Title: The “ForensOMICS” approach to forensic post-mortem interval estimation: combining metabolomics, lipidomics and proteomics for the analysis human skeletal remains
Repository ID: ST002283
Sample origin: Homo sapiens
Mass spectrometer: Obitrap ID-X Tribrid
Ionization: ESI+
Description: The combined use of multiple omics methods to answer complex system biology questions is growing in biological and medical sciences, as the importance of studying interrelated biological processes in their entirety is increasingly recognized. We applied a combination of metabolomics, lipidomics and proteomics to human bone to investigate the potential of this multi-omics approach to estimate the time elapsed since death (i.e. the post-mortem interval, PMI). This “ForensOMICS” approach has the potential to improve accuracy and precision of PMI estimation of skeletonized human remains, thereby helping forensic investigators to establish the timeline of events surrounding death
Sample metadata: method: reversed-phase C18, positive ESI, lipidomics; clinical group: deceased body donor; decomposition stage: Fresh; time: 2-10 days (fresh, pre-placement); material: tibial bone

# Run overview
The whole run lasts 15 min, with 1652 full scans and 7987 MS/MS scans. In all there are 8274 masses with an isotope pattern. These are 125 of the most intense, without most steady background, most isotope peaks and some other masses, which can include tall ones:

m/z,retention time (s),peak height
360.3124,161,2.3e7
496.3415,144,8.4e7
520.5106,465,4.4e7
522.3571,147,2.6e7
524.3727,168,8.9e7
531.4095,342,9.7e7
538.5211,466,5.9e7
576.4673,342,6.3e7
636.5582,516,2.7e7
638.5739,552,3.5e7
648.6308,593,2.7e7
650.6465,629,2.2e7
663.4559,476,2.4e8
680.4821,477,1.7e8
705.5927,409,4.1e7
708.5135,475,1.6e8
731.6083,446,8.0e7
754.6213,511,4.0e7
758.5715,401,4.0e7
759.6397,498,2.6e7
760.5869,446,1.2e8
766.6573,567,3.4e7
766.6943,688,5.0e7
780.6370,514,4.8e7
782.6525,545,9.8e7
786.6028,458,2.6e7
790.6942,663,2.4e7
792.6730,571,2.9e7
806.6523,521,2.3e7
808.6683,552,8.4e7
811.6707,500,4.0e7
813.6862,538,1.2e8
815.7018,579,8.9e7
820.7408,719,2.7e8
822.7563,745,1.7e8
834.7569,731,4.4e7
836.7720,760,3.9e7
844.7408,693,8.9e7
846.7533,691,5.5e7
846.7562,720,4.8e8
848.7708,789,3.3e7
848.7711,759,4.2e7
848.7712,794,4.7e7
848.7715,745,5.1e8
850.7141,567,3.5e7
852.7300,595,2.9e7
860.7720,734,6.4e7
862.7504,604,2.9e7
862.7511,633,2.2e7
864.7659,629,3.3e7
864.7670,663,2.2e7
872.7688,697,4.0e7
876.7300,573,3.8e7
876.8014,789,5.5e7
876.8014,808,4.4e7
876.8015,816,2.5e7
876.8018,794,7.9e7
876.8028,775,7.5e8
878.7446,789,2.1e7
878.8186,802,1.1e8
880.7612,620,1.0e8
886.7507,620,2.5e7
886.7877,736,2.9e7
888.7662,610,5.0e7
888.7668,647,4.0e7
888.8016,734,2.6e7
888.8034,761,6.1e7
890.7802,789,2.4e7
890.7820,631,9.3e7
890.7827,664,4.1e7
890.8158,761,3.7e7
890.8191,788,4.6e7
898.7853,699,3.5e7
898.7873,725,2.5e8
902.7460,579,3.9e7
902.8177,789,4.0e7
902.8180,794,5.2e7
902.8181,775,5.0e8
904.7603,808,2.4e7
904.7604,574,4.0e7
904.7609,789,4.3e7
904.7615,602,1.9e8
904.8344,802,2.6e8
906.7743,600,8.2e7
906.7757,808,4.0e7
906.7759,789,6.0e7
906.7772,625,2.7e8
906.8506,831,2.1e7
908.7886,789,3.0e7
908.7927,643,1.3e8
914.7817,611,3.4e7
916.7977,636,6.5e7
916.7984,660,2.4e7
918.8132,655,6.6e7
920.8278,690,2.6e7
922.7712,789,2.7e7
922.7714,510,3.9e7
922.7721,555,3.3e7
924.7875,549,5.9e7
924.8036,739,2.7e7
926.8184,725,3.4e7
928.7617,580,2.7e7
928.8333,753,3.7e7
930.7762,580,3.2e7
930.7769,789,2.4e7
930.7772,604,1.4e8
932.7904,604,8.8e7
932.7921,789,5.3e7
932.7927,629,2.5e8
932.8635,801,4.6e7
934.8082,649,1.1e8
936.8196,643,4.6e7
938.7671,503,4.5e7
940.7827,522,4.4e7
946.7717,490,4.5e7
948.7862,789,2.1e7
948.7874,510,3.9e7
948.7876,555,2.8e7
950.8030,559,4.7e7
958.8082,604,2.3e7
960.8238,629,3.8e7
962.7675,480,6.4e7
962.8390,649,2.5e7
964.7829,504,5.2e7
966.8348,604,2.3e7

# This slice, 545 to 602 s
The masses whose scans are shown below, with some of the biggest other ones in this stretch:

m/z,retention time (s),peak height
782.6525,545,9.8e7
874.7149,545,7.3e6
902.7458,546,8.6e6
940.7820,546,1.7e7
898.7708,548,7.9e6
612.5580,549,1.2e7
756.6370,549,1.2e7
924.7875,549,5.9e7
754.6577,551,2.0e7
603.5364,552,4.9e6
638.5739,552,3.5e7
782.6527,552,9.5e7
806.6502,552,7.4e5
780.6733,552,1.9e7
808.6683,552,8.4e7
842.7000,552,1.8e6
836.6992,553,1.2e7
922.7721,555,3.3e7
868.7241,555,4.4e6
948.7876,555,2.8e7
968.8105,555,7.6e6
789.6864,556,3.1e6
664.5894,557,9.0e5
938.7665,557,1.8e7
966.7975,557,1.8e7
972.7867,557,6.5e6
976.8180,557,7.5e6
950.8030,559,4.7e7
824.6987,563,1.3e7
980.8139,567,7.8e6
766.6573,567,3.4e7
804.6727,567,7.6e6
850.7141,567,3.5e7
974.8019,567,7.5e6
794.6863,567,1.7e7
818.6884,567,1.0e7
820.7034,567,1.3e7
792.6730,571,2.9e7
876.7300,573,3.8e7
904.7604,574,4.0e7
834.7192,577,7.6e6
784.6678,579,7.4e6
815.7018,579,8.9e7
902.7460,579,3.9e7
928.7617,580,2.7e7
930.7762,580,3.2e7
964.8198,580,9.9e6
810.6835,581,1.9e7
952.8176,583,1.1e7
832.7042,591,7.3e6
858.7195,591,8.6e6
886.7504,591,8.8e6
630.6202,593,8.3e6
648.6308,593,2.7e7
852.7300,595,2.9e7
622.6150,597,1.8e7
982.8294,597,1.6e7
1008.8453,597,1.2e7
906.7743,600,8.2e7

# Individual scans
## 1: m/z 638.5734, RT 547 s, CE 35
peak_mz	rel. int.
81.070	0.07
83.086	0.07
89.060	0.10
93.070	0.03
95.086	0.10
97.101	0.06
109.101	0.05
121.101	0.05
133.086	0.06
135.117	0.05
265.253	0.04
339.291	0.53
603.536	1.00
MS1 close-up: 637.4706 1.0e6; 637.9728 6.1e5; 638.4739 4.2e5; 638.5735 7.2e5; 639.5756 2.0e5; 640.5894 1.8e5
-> Fragment formulas: 603.536 C39H71O4+, 339.291 C21H39O3+, 95.086 C7H11+. Tentative composition C39H76NO5+.

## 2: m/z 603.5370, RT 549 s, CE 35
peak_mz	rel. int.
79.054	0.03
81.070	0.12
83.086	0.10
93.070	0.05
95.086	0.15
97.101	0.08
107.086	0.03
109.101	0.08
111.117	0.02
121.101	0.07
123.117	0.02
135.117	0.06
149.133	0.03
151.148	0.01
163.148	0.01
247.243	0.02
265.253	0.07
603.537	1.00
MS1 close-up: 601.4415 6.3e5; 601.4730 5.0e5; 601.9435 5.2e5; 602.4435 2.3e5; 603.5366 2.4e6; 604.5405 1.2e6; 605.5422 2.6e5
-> Assigned product ions: 95.086 C7H11+, 83.086 C6H11+, 81.070 C6H9+. Composition C39H71O4+; not identified further. Estimated probability 1.00. Likely class: Glycerolipids.

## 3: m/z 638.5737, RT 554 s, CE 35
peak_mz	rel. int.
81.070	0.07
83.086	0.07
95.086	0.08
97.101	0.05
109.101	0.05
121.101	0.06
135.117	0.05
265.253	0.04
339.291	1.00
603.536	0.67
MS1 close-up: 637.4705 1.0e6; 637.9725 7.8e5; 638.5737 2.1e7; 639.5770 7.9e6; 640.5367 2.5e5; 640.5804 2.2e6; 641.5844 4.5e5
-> [M+NH4]+ of DG 18:1_18:1, C39H72O5 (rule-based lipid annotation). Double-bond positions are not determined.

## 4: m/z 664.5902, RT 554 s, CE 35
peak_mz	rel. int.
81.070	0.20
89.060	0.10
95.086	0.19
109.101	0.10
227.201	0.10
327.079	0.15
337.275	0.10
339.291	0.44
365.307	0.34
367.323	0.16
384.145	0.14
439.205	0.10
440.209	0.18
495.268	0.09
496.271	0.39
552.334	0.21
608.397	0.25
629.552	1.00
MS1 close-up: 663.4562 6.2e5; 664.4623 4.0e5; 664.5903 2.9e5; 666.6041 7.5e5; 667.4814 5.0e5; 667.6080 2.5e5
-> Fragments: 629.552 C41H73O4+, 365.307 C23H41O3+, 339.291 C21H39O3+, 81.070 C6H9+. C41H78NO5+; most likely C41H74O5 as [M+NH4]+. No structure assigned. Estimated probability 0.96. Likely class: Glycerolipids.

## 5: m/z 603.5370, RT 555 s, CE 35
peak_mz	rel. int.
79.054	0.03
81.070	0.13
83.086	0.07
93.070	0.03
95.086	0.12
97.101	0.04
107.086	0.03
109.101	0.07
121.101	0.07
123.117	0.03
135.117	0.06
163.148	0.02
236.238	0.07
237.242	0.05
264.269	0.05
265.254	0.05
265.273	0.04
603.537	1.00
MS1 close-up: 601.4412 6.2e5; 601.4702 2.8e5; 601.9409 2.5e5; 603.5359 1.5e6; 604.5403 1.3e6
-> Comes out with scan 3, and together they fit one molecule, C39H72O5, as [M+NH4]+ there and [M+H-H2O]+ here. The ion is then C39H71O4+.

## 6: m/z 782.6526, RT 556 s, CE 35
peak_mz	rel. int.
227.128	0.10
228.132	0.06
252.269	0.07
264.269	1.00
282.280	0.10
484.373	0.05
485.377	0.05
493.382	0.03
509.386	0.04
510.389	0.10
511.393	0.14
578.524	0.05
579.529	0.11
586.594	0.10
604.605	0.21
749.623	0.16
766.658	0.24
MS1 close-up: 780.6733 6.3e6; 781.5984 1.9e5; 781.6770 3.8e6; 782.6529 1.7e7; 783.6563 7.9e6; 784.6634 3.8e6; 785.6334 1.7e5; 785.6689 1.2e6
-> hexosylceramide; HexCer 18:1;O2/22:1; C46H87NO8; [M+H]+.

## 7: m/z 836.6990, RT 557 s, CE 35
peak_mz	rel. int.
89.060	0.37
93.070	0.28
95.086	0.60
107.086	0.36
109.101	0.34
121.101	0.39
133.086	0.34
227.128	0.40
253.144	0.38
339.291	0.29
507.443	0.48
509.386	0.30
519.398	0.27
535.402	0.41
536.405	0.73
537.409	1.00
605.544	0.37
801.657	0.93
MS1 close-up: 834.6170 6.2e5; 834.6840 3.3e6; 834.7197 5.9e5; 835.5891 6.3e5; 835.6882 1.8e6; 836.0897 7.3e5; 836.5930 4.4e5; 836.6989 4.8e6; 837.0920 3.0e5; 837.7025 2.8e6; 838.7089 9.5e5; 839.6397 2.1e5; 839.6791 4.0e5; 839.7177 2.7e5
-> Composition C50H94NO8+; not identified further. Estimated probability 0.92. Likely class: Glycerolipids.

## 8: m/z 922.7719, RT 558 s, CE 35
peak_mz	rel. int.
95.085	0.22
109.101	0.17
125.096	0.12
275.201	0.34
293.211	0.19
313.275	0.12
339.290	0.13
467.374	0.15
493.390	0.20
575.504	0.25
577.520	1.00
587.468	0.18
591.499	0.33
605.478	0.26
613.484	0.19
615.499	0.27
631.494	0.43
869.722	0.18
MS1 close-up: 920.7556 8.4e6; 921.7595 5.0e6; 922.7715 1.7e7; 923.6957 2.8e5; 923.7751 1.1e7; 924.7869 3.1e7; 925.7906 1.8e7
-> Peaks explained: 577.520 C37H69O4+, 275.201 C18H27O2+. C55H104NO9+; most likely C55H100O9 as [M+NH4]+. No structure assigned. Estimated probability 0.80. Likely class: Glycerolipids.

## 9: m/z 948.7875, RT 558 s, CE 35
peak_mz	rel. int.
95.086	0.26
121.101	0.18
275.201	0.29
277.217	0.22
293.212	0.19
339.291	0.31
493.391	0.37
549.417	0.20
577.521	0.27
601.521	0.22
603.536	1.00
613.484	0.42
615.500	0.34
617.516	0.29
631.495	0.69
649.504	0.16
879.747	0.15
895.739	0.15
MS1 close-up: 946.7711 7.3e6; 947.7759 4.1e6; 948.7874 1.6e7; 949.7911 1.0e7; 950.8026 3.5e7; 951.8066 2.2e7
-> Tentative composition C57H106NO9+.

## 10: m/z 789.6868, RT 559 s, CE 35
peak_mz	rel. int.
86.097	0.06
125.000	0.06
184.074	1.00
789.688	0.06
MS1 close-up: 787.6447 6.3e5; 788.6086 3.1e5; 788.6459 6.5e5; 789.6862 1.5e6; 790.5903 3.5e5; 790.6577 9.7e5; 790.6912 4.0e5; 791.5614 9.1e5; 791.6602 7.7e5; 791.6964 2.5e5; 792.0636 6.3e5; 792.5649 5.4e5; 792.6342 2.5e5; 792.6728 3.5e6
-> SM 40:0;O2, C45H93N2O6P, [M+H]+; sphingomyelin by its class-specific fragments.

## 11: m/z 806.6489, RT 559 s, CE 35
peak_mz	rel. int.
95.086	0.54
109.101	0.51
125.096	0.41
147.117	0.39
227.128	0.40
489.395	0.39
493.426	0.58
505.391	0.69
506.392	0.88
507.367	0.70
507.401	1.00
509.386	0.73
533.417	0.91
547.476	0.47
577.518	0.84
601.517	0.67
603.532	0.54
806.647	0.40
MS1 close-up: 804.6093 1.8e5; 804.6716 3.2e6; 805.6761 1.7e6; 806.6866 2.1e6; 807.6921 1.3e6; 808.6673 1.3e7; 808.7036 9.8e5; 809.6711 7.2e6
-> Likely the lipid HexCer 40:1;O2 (C46H89NO8, [M+Na]+). Another ion of the same compound would help confirm this. Estimated probability 0.85.

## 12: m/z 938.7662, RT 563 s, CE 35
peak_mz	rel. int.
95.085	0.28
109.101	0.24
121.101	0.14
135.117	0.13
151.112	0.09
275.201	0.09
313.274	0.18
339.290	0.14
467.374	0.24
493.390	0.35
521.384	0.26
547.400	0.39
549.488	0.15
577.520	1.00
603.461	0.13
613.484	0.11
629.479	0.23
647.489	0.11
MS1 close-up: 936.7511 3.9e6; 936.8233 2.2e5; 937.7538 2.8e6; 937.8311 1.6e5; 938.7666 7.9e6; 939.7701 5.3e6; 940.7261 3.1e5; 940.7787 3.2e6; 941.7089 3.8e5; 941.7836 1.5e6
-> Fragments with one fitting formula: 151.112 C10H15O+, 109.101 C8H13+, 95.085 C7H11+.

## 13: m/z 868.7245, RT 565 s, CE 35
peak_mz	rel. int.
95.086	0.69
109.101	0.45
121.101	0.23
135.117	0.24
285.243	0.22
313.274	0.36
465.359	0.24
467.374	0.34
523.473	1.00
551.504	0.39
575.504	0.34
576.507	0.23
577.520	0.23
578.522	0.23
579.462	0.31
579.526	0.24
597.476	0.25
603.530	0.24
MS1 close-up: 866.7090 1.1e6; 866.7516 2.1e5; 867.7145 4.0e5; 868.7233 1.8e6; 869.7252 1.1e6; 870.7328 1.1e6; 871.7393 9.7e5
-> Fragments with one fitting formula: 109.101 C8H13+, 95.086 C7H11+.

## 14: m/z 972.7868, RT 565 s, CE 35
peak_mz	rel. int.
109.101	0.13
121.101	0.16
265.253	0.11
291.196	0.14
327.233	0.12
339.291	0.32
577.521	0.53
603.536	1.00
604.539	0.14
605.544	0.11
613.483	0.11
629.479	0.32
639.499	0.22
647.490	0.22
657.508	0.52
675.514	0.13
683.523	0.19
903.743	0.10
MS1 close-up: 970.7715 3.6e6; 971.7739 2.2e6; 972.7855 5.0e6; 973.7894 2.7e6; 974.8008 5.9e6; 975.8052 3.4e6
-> Tentative composition C57H107NNaO9+. Another ion of the same compound would help confirm this. Estimated probability 0.86.

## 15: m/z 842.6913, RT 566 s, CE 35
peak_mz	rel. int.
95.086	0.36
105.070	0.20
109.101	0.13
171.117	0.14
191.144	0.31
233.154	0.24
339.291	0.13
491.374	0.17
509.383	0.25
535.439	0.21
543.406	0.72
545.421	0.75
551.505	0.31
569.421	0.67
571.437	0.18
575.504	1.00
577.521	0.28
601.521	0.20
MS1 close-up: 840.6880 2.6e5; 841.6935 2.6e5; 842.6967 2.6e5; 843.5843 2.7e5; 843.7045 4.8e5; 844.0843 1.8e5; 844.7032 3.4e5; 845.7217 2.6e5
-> Fragments with one fitting formula: 171.117 C13H15+, 109.101 C8H13+, 105.070 C8H9+, 95.086 C7H11+.

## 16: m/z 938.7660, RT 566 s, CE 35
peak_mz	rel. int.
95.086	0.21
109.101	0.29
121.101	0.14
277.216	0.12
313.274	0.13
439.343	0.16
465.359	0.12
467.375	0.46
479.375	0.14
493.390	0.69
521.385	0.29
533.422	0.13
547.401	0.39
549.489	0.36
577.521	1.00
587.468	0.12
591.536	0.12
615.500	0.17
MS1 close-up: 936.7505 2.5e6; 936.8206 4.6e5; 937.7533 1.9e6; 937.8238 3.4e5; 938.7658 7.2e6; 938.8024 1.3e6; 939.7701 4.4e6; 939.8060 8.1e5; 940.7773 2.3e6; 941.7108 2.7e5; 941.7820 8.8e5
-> Fragments with one fitting formula: 109.101 C8H13+, 95.086 C7H11+.

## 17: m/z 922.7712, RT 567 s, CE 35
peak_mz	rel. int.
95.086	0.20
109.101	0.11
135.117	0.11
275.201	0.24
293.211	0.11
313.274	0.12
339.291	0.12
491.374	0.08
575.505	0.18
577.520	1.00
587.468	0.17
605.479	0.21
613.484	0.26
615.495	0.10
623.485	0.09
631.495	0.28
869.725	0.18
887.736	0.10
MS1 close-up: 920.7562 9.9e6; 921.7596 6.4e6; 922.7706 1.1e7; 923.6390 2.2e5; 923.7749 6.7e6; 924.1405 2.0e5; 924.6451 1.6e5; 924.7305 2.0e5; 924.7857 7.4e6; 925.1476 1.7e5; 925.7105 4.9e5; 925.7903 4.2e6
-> Assigned ions: 605.479 C37H65O6+, 577.520 C37H69O4+, 275.201 C18H27O2+. C55H104NO9+; most likely C55H100O9 as [M+NH4]+. No structure assigned. Estimated probability 0.81. Likely class: Glycerolipids.

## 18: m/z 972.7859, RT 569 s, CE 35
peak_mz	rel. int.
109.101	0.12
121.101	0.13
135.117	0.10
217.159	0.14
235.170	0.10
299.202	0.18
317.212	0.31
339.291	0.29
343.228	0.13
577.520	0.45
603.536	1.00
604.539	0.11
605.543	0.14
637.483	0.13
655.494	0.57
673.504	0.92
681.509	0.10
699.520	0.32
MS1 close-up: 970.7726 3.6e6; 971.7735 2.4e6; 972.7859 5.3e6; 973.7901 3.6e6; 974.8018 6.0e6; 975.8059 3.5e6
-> Tentative composition C57H107NNaO9+. Another ion of the same compound would help confirm this. Estimated probability 0.72.

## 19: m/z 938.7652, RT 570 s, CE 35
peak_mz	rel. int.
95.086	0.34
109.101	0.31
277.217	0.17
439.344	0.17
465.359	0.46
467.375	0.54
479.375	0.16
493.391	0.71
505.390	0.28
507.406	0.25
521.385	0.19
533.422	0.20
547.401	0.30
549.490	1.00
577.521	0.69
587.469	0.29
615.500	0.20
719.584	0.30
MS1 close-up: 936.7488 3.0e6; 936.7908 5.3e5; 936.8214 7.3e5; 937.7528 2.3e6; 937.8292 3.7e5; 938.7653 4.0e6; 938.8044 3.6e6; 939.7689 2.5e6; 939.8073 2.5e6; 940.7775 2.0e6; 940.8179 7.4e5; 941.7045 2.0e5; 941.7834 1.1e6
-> Fragments with one fitting formula: 109.101 C8H13+, 95.086 C7H11+.

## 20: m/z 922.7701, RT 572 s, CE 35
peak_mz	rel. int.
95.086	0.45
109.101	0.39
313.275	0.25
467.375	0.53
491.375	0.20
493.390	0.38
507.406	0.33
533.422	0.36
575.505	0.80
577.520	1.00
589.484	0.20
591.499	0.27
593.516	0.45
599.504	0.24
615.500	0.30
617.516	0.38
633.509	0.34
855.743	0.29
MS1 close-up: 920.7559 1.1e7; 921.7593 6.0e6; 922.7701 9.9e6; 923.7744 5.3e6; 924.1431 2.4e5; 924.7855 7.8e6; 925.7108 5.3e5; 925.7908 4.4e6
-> C55H104NO9+; most likely C55H100O9 as [M+NH4]+. No structure assigned. This scan alone may not settle the call. Estimated probability 0.76.

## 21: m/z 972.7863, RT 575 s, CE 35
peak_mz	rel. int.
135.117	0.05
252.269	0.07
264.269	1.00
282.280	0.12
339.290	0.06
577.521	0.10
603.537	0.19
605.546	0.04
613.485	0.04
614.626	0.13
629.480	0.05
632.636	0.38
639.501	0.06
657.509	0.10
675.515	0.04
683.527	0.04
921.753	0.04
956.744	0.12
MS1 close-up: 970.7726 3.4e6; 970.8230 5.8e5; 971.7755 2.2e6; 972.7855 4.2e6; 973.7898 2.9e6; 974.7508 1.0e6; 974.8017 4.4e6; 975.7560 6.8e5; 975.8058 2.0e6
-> Tentative composition C57H107NNaO9+. Another ion of the same compound would help confirm this. Estimated probability 0.82.

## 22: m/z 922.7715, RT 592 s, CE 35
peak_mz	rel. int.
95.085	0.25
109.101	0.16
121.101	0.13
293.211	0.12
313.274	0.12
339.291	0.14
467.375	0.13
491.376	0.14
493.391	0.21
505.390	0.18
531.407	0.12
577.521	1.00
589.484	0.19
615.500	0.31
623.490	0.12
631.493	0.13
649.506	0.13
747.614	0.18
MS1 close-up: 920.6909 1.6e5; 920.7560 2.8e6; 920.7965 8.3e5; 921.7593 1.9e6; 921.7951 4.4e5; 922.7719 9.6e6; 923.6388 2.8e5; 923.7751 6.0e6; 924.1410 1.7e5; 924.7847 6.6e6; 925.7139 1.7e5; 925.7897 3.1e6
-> C55H104NO9+; most likely C55H100O9 as [M+NH4]+. No structure assigned. Estimated probability 0.81. Likely class: Glycerolipids.

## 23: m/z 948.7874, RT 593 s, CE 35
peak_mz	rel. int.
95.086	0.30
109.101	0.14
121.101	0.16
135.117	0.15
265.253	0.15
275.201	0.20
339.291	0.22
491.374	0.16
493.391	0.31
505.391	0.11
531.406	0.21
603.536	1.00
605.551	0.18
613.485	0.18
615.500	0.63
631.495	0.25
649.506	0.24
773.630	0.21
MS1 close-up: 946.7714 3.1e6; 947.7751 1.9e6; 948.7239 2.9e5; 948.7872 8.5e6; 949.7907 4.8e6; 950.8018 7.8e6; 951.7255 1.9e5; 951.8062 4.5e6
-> Tentative composition C57H106NO9+.

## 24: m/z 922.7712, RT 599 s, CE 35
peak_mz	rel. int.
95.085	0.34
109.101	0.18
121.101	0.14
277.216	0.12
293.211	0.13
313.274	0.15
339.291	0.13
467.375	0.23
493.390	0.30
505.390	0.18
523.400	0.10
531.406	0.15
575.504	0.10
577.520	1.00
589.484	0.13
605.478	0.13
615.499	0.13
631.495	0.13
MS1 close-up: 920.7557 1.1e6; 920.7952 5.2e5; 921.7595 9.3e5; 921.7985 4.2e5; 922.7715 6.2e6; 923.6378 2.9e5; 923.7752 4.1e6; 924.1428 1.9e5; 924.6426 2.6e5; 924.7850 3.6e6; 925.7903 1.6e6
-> C55H104NO9+; most likely C55H100O9 as [M+NH4]+. No structure assigned. Estimated probability 0.79.

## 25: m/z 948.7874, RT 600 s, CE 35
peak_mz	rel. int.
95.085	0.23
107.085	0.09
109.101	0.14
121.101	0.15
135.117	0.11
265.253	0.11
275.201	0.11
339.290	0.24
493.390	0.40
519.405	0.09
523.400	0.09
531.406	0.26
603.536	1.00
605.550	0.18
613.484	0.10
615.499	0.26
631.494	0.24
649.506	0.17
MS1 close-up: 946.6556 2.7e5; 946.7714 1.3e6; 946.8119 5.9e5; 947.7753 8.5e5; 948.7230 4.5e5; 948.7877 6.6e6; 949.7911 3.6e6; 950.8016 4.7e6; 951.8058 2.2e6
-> Assigned ions: 631.494 C39H67O6+, 615.499 C39H67O5+, 603.536 C39H71O4+, 531.406 C33H55O5+, 493.390 C30H53O5+, 339.290 C21H39O3+. Tentative composition C57H106NO9+.

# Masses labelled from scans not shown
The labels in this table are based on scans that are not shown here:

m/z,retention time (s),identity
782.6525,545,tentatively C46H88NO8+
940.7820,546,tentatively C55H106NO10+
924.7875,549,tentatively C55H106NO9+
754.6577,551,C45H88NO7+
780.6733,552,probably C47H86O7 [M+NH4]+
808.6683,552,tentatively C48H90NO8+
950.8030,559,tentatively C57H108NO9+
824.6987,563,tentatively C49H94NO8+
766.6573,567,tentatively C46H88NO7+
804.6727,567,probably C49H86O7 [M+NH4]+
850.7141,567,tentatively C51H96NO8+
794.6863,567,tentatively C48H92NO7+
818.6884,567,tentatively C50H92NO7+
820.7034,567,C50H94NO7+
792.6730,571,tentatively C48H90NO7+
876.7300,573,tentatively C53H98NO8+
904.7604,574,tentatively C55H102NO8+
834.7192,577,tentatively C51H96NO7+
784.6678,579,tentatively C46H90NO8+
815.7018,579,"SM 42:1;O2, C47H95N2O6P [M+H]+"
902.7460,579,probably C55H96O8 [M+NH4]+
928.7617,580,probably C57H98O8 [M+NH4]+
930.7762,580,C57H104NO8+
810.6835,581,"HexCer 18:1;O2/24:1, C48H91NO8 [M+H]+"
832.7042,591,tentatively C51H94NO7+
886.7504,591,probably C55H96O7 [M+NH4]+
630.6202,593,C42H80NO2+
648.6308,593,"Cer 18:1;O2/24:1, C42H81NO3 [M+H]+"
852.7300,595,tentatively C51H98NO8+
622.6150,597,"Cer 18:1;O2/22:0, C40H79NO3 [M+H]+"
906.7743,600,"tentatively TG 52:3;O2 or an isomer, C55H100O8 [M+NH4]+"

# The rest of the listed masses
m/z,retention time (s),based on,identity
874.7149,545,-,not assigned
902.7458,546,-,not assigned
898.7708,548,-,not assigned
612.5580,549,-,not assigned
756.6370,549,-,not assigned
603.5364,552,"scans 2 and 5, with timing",probably [M+H-H2O]+ of the molecule that gives 638.5739 (DG 18:1_18:1)
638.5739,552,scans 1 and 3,"DG 18:1_18:1, C39H72O5 [M+NH4]+"
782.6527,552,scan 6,"HexCer 18:1;O2/22:1, C46H87NO8 [M+H]+"
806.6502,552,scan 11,"likely HexCer 40:1;O2, C46H89NO8 [M+Na]+"
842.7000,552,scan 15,not assigned
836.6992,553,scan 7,C50H94NO8+
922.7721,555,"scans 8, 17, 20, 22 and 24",probably C55H100O9 [M+NH4]+
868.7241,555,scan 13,not assigned
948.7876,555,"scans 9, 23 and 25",tentatively C57H106NO9+
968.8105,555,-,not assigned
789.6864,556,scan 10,"SM 40:0;O2, C45H93N2O6P [M+H]+"
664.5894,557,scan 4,probably C41H74O5 [M+NH4]+
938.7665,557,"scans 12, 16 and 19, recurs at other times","not assigned (perhaps background, or a peak's tail)"
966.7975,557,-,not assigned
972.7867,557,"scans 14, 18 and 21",tentatively C57H107NNaO9+
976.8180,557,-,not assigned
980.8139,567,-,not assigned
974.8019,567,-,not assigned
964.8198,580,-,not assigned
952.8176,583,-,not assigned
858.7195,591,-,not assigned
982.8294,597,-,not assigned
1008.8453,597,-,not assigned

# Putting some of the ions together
- At 552 s, 2 masses probably come from one molecule, DG 18:1_18:1 (C39H72O5): 638.5739 [M+NH4]+ and 603.5364 [M+H-H2O]+.